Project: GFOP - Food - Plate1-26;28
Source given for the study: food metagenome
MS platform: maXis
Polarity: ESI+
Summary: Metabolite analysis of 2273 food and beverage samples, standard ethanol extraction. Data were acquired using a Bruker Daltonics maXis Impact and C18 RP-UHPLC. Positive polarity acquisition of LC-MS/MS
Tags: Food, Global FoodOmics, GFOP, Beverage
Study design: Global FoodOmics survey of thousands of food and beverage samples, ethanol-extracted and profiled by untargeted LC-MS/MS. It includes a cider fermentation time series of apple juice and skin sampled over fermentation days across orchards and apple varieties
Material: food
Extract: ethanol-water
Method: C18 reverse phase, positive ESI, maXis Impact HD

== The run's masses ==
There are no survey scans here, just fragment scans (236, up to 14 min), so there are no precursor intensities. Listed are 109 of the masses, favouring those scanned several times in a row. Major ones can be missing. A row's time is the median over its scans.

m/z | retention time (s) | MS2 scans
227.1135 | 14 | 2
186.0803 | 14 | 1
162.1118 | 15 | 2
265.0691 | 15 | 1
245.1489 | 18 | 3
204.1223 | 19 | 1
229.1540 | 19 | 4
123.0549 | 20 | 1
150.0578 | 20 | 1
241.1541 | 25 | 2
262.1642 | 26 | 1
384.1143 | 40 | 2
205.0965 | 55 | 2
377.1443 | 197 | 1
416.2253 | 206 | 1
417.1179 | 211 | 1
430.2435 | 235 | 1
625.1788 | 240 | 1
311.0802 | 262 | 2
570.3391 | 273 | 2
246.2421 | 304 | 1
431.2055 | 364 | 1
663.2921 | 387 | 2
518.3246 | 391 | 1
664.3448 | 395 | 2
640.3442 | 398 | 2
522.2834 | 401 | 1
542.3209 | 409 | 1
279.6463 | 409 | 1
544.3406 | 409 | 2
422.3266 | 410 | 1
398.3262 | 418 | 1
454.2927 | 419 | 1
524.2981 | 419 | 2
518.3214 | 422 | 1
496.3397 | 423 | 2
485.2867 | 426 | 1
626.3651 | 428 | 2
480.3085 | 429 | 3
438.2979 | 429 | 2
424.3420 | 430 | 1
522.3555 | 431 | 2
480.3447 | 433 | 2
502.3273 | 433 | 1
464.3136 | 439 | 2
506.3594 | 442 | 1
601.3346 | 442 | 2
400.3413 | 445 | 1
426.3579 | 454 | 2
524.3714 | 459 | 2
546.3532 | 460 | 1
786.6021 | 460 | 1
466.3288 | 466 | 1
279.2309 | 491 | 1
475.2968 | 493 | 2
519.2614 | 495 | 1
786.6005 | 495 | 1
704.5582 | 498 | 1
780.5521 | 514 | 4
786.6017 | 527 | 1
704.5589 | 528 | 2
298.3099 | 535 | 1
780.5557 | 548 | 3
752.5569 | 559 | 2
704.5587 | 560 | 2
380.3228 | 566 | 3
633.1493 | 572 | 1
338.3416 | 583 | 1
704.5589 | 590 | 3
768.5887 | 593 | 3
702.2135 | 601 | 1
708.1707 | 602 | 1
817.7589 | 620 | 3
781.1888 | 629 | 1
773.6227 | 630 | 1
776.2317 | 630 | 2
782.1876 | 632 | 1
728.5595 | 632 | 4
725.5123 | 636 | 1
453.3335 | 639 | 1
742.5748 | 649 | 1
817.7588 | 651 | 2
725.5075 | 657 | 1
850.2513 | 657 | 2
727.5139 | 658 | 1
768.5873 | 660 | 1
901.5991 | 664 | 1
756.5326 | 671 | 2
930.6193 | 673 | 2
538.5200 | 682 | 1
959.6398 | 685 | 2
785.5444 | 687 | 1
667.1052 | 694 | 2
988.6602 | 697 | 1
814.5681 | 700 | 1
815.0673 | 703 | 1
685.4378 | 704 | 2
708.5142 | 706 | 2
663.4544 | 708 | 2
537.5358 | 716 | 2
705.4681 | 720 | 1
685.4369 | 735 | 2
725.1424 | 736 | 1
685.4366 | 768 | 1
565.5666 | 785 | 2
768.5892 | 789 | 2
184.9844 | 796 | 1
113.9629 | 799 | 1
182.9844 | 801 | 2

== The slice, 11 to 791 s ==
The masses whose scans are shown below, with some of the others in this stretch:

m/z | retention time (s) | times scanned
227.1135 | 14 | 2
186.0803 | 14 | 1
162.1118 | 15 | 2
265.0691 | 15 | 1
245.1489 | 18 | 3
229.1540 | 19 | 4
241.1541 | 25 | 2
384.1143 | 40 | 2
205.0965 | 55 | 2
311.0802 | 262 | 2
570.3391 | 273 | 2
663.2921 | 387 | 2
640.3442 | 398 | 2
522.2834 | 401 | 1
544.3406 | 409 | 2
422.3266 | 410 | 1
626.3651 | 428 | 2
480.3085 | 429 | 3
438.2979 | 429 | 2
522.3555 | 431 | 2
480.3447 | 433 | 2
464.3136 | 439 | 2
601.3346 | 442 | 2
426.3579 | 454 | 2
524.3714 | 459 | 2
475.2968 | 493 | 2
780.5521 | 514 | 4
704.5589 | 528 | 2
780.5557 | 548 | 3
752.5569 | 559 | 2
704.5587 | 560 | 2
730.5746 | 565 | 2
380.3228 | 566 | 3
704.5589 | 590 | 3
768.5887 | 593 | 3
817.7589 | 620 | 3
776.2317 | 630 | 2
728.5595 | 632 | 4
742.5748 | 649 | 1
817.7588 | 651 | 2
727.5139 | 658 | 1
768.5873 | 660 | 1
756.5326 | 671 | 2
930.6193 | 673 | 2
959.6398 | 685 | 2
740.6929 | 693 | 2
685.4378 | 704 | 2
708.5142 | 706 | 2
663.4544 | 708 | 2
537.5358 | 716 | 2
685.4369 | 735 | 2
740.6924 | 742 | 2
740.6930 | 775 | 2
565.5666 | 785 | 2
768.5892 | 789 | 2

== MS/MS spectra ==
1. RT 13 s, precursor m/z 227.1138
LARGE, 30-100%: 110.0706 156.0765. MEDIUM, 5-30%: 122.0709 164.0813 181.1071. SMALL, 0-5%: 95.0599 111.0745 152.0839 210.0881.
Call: [M+H]+, C9H14N4O3, NCCC(O)=NC(Cc1cnc[nH]1)C(=O)O, Carnosine [level 2]. Compound class: Organic acids and derivatives / Peptidomimetics.
Fragment ions:
95.0599 = C5H7N2+
110.0706 = C5H8N3+ histidine immonium
122.0709 = C6H8N3+
156.0765 = C6H10N3O2+ (loss of C3H5NO)
164.0813 = C8H10N3O+ (loss of CH5NO2)
181.1071 = C8H13N4O+ (loss of CH2O2)

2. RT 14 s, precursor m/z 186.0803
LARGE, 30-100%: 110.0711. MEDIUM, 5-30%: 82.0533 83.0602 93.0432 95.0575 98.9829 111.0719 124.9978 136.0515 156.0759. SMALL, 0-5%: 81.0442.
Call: Low-mass fragments fit 83.0602 C4H7N2+. Formula candidates: C6H12N5S+, score 0.13.

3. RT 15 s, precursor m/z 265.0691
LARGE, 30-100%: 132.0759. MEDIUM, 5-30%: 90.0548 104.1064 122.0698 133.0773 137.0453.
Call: Appears at about the same time as scan 1, and the two masses fit one molecule, C9H14N4O3, as [M+H]+ there and [M+K]+ here. Tentatively Carnosine, NCCC(=O)NC(Cc1cnc[nH]1)C(=O)O (C9H14N4O3, [M+K]+). This ion alone may not settle the call. (p = 0.52).
Fragment ions:
90.0548 = C3H8NO2+
122.0698 = C6H8N3+
132.0759 = C4H10N3O2+
137.0453 = C5H5N4O+

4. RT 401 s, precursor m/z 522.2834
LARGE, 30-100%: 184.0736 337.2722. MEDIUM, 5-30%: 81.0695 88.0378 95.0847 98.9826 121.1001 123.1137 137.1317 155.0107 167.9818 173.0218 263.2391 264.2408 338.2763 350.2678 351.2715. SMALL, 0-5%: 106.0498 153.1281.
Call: Probably LPS 18:2, C24H44NO9P, as [M+H]+. (p = 0.71).
Fragment ions:
81.0695 = C6H9+
88.0378 = C3H6NO2+
95.0847 = C7H11+
106.0498 = C3H8NO3+
121.1001 = C9H13+
137.1317 = C10H17+
337.2722 = C21H37O3+
350.2678 = C21H36NO3+
351.2715 = C18H39O6+

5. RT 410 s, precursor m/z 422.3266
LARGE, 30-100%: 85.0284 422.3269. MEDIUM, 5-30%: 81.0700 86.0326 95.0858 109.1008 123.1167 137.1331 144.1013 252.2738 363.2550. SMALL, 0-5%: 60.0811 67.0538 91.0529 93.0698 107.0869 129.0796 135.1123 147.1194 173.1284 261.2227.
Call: Ion formula C25H44NO4+; adduct and structure open. (p = 1.00). Likely class: Fatty Acyls.
Fragment ions:
60.0811 = C3H10N+
67.0538 = C5H7+
81.0700 = C6H9+
85.0284 = C4H5O2+
91.0529 = C7H7+
93.0698 = C7H9+
95.0858 = C7H11+
109.1008 = C8H13+
123.1167 = C9H15+
144.1013 = C7H14NO2+
422.3269 = C25H44NO4+ precursor

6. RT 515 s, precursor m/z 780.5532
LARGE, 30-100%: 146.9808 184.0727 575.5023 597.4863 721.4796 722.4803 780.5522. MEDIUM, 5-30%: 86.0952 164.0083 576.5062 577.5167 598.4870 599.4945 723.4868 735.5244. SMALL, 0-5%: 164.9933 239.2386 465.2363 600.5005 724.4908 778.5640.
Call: Likely formula C42H80NO8P ([M+Na]+, ion C42H80NNaO8P+). (p = 0.74). Likely class: Glycerophospholipids.
Fragment ions:
86.0952 = C5H12N+
146.9808 = C2H5NaO4P+
164.0083 = C2H8NNaO4P+
575.5023 = C37H67O4+
722.4803 = C39H72NaO8P+•
735.5244 = C41H77NaO7P+ (loss of CH3NO)
780.5522 = C42H80NNaO8P+ precursor

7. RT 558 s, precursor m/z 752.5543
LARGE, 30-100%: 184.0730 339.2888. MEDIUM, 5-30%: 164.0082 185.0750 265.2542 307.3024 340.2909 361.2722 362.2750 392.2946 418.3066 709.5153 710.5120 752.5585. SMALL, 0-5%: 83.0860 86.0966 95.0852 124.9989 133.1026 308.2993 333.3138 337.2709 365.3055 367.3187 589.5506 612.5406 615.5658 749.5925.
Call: Best ion formula, uncertain: C43H79NO7P+. (p = 0.64).
Fragment ions:
95.0852 = C7H11+
333.3138 = C23H41O+
339.2888 = C21H39O3+
361.2722 = C23H37O3+
367.3187 = C23H43O3+
392.2946 = C27H38NO+
418.3066 = C22H45NO4P+
615.5658 = C41H75O3+
709.5153 = C41H74O7P+ (loss of C2H5N)
710.5120 = C40H73NO7P+ (loss of C3H6)
752.5585 = C43H79NO7P+ precursor

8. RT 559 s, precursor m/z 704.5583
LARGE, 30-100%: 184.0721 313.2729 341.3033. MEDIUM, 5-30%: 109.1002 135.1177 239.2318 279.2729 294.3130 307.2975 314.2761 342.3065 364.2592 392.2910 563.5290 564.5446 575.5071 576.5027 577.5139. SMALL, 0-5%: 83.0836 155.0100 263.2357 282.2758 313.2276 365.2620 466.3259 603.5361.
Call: Level 3: PC O-31:1 | C39H78NO7P | [M+H]+.
Fragment ions:
109.1002 = C8H13+
155.0100 = C3H8O5P+
294.3130 = C20H40N+
307.2975 = C21H39O+
313.2729 = C19H37O3+
341.3033 = C21H41O3+
364.2592 = C18H39NO4P+
392.2910 = C20H43NO4P+
577.5139 = C37H69O4+

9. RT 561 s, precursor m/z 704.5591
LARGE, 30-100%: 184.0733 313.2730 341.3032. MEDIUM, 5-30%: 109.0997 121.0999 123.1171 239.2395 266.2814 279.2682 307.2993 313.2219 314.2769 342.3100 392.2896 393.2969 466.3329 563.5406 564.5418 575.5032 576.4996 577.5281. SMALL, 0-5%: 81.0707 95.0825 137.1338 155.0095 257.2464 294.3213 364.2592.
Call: Ion formula C39H79NO7P+; adduct and structure open. (p = 1.00). Likely class: Glycerophospholipids.
Fragment ions:
109.0997 = C8H13+
121.0999 = C9H13+
123.1171 = C9H15+
155.0095 = C3H8O5P+
266.2814 = C18H36N+
279.2682 = C19H35O+
307.2993 = C21H39O+
313.2730 = C19H37O3+
341.3032 = C21H41O3+
364.2592 = C18H39NO4P+
392.2896 = C20H43NO4P+
563.5406 = C37H71O3+
575.5032 = C37H67O4+
577.5281 = C34H74O4P+

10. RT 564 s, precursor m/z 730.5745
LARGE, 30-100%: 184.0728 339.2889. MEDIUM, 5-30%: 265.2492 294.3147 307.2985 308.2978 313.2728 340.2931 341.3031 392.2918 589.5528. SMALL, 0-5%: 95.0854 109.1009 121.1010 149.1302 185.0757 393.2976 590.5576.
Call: Ion formula C41H81NO7P+; adduct and structure open. (p = 0.99). Likely class: Glycerophospholipids.
Fragment ions:
95.0854 = C7H11+
294.3147 = C20H40N+
307.2985 = C21H39O+
313.2728 = C19H37O3+
339.2889 = C21H39O3+
341.3031 = C21H41O3+
589.5528 = C39H73O3+

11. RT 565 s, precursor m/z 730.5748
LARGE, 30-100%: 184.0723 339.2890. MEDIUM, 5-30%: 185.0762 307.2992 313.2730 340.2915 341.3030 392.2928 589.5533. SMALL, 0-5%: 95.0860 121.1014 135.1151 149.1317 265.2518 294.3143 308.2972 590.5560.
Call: Ion formula C41H81NO7P+; adduct and structure open. (p = 0.99). Likely class: Glycerophospholipids.
Fragment ions:
121.1014 = C9H13+
265.2518 = C18H33O+
294.3143 = C20H40N+
307.2992 = C21H39O+
313.2730 = C19H37O3+
339.2890 = C21H39O3+
341.3030 = C21H41O3+
589.5533 = C39H73O3+

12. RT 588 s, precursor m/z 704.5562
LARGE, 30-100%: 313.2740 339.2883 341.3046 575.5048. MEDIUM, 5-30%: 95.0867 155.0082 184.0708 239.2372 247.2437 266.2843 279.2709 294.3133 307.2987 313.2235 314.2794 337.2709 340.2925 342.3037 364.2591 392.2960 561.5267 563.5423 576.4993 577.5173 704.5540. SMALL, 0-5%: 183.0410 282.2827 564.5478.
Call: Ion formula C39H79NO7P+; adduct and structure open. (p = 1.00). Likely class: Glycerophospholipids.
Fragment ions:
183.0410 = C5H12O5P+
239.2372 = C16H31O+
266.2843 = C18H36N+
294.3133 = C20H40N+
307.2987 = C21H39O+
313.2740 = C19H37O3+
337.2709 = C21H37O3+
339.2883 = C21H39O3+
341.3046 = C21H41O3+
364.2591 = C18H39NO4P+
577.5173 = C37H69O4+
704.5540 = C39H79NO7P+ precursor

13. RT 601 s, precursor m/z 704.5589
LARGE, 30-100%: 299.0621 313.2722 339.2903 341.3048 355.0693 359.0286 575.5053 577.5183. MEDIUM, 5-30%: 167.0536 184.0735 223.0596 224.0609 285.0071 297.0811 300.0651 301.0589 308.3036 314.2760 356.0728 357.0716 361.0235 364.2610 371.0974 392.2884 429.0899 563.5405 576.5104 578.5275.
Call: Best ion formula, uncertain: C39H79NO7P+.

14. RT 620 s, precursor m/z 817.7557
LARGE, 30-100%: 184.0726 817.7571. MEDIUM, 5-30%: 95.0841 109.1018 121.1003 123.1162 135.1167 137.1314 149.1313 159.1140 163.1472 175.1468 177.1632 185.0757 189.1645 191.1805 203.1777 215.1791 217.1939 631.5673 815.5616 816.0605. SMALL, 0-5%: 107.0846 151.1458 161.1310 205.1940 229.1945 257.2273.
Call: Low-mass fragments fit 163.1472 C12H19+, 149.1313 C11H17+, 137.1314 C10H17+, 135.1167 C10H15+, 123.1162 C9H15+, 121.1003 C9H13+.

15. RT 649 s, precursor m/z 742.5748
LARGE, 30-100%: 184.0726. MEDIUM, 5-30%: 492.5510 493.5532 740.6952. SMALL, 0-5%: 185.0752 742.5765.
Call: ether phosphatidylcholine; PC O-34:3; C42H80NO7P; [M+H]+.
Fragment ions:
492.5510 = C34H70N+
742.5765 = C42H81NO7P+ precursor

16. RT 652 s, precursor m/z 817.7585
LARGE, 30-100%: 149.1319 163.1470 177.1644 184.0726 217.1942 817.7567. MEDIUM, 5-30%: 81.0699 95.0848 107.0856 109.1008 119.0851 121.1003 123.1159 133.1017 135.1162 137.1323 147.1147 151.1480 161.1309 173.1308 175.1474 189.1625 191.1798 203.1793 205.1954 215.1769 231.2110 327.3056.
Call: Low-mass fragments fit 163.1470 C12H19+, 161.1309 C12H17+, 151.1480 C11H19+, 149.1319 C11H17+, 137.1323 C10H17+, 135.1162 C10H15+, 123.1159 C9H15+, 121.1003 C9H13+, 119.0851 C9H11+, 109.1008 C8H13+, 107.0856 C8H11+, 95.0848 C7H11+, 81.0699 C6H9+.

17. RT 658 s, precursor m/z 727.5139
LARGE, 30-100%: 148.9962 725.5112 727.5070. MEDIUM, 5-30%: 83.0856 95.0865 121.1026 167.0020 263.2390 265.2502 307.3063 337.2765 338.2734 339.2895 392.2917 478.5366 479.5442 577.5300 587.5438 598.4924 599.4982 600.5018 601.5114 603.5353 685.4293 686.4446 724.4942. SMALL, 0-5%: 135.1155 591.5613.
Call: Low-mass fragments fit 135.1155 C10H15+, 83.0856 C6H11+.

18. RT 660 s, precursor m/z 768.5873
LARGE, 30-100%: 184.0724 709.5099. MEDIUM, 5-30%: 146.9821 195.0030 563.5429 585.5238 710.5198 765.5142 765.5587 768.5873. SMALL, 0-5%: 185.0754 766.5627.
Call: Level 4: C42H84NO7P | [M+Na]+.
Fragment ions:
563.5429 = C40H69N+•
585.5238 = C39H69O3+
709.5099 = C39H75NaO7P+ (loss of C3H9N)
768.5873 = C42H84NNaO7P+ precursor

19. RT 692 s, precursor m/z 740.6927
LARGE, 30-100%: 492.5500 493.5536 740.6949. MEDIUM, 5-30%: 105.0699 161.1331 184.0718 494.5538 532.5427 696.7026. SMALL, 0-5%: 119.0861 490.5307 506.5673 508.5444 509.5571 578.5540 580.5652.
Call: Formula candidates: C49H90NO3+, score 0.62. Assuming C49H90NO3+: fragment formulas: 696.7026 C48H90NO+, 580.5652 C37H74NO3+, 532.5427 C36H70NO+, 508.5444 C34H70NO+, 492.5500 C34H70N+, 105.0699 C8H9+.

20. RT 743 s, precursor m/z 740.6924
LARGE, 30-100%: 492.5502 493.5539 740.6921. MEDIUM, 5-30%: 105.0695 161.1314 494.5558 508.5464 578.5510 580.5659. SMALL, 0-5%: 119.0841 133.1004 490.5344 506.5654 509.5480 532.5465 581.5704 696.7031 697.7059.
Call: Formula only (level 4): C49H89NO3, [M+H]+.
Fragment ions:
105.0695 = C8H9+
119.0841 = C9H11+
161.1314 = C12H17+
490.5344 = C34H68N+
492.5502 = C34H70N+
506.5654 = C35H72N+
578.5510 = C37H72NO3+
580.5659 = C37H74NO3+
740.6921 = C49H90NO3+ precursor

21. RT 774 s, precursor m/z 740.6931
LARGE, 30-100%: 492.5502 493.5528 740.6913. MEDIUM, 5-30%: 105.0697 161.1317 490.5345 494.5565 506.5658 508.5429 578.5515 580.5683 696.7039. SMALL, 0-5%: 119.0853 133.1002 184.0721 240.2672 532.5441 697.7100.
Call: Formula candidates: C49H90NO3+, score 0.60. Assuming C49H90NO3+: peaks explained: 578.5515 C37H72NO3+, 508.5429 C34H70NO+, 506.5658 C35H72N+, 492.5502 C34H70N+, 490.5345 C34H68N+, 161.1317 C12H17+, 105.0697 C8H9+.

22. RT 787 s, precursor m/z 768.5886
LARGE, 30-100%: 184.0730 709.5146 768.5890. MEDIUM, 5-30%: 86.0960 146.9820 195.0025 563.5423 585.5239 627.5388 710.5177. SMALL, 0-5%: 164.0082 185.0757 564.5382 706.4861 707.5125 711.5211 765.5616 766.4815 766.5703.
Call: Formula only (level 4): C42H84NO7P, [M+Na]+.
Fragment ions:
86.0960 = C5H12N+
146.9820 = C2H5NaO4P+
195.0025 = C3H9NaO6P+
563.5423 = C40H69N+•
585.5239 = C39H69O3+
627.5388 = C36H77NaO4P+
709.5146 = C39H75NaO7P+ (loss of C3H9N)
768.5890 = C42H84NNaO7P+ precursor

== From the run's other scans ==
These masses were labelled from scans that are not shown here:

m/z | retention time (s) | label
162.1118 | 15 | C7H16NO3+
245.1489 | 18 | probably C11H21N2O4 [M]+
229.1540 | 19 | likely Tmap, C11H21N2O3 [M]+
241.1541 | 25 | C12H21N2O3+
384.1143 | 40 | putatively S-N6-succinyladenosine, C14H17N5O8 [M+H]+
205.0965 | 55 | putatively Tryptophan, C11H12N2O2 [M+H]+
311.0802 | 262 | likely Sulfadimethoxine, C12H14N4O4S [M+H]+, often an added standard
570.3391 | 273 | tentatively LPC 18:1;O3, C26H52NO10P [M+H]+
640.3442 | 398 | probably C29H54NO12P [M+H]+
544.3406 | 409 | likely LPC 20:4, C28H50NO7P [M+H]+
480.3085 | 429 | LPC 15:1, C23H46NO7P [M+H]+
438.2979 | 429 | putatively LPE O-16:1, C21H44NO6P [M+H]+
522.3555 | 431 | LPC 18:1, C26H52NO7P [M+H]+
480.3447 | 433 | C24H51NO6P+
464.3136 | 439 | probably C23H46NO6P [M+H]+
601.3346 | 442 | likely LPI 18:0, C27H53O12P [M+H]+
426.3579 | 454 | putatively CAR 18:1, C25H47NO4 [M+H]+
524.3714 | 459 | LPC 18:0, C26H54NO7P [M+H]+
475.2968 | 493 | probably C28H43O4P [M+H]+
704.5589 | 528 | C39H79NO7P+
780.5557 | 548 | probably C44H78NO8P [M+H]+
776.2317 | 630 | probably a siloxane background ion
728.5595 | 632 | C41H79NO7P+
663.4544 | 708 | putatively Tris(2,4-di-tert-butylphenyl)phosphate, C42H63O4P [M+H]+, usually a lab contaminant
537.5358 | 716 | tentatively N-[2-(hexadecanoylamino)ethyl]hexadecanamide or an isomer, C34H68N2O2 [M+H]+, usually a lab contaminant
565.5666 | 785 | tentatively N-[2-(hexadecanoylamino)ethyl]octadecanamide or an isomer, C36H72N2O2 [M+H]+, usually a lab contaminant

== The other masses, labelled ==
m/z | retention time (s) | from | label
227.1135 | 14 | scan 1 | putatively Carnosine, C9H14N4O3 [M+H]+
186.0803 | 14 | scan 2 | no label
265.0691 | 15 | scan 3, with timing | probably [M+K]+ of the molecule that gives 227.1135 (putatively Carnosine)
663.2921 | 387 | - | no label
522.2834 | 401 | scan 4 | likely LPS 18:2, C24H44NO9P [M+H]+
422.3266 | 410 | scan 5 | C25H44NO4+
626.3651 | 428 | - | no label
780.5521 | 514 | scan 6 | probably C42H80NO8P [M+Na]+
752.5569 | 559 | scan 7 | tentatively C43H79NO7P+
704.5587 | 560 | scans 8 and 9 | PC O-31:1, C39H78NO7P [M+H]+
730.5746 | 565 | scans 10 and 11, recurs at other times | C41H81NO7P+ (perhaps background, or a peak's tail)
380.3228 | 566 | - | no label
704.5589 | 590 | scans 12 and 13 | C39H79NO7P+
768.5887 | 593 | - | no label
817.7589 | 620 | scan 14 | no label
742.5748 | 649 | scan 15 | PC O-34:3, C42H80NO7P [M+H]+
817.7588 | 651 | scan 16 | no label
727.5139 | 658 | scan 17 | no label
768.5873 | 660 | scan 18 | probably C42H84NO7P [M+Na]+
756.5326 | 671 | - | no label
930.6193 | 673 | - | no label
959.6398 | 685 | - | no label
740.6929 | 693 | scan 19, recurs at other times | no label (perhaps background, or a peak's tail)
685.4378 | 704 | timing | probably [M+Na]+ of the molecule that gives 663.4544 (putatively Tris(2,4-di-tert-butylphenyl)phosphate), usually a lab contaminant
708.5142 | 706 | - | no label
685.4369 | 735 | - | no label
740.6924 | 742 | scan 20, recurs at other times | probably C49H89NO3 [M+H]+ (perhaps background, or a peak's tail)
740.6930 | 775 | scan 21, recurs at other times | no label (perhaps background, or a peak's tail)
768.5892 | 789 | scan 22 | probably C42H84NO7P [M+Na]+

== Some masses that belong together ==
- At 14 s, 2 masses probably come from one molecule, putatively Carnosine (C9H14N4O3): 227.1135 [M+H]+ and 265.0691 [M+K]+.
- At 708 s, 2 masses probably come from one molecule, putatively Tris(2,4-di-tert-butylphenyl)phosphate (C42H63O4P), usually a lab contaminant: 663.4544 [M+H]+ and 685.4378 [M+Na]+.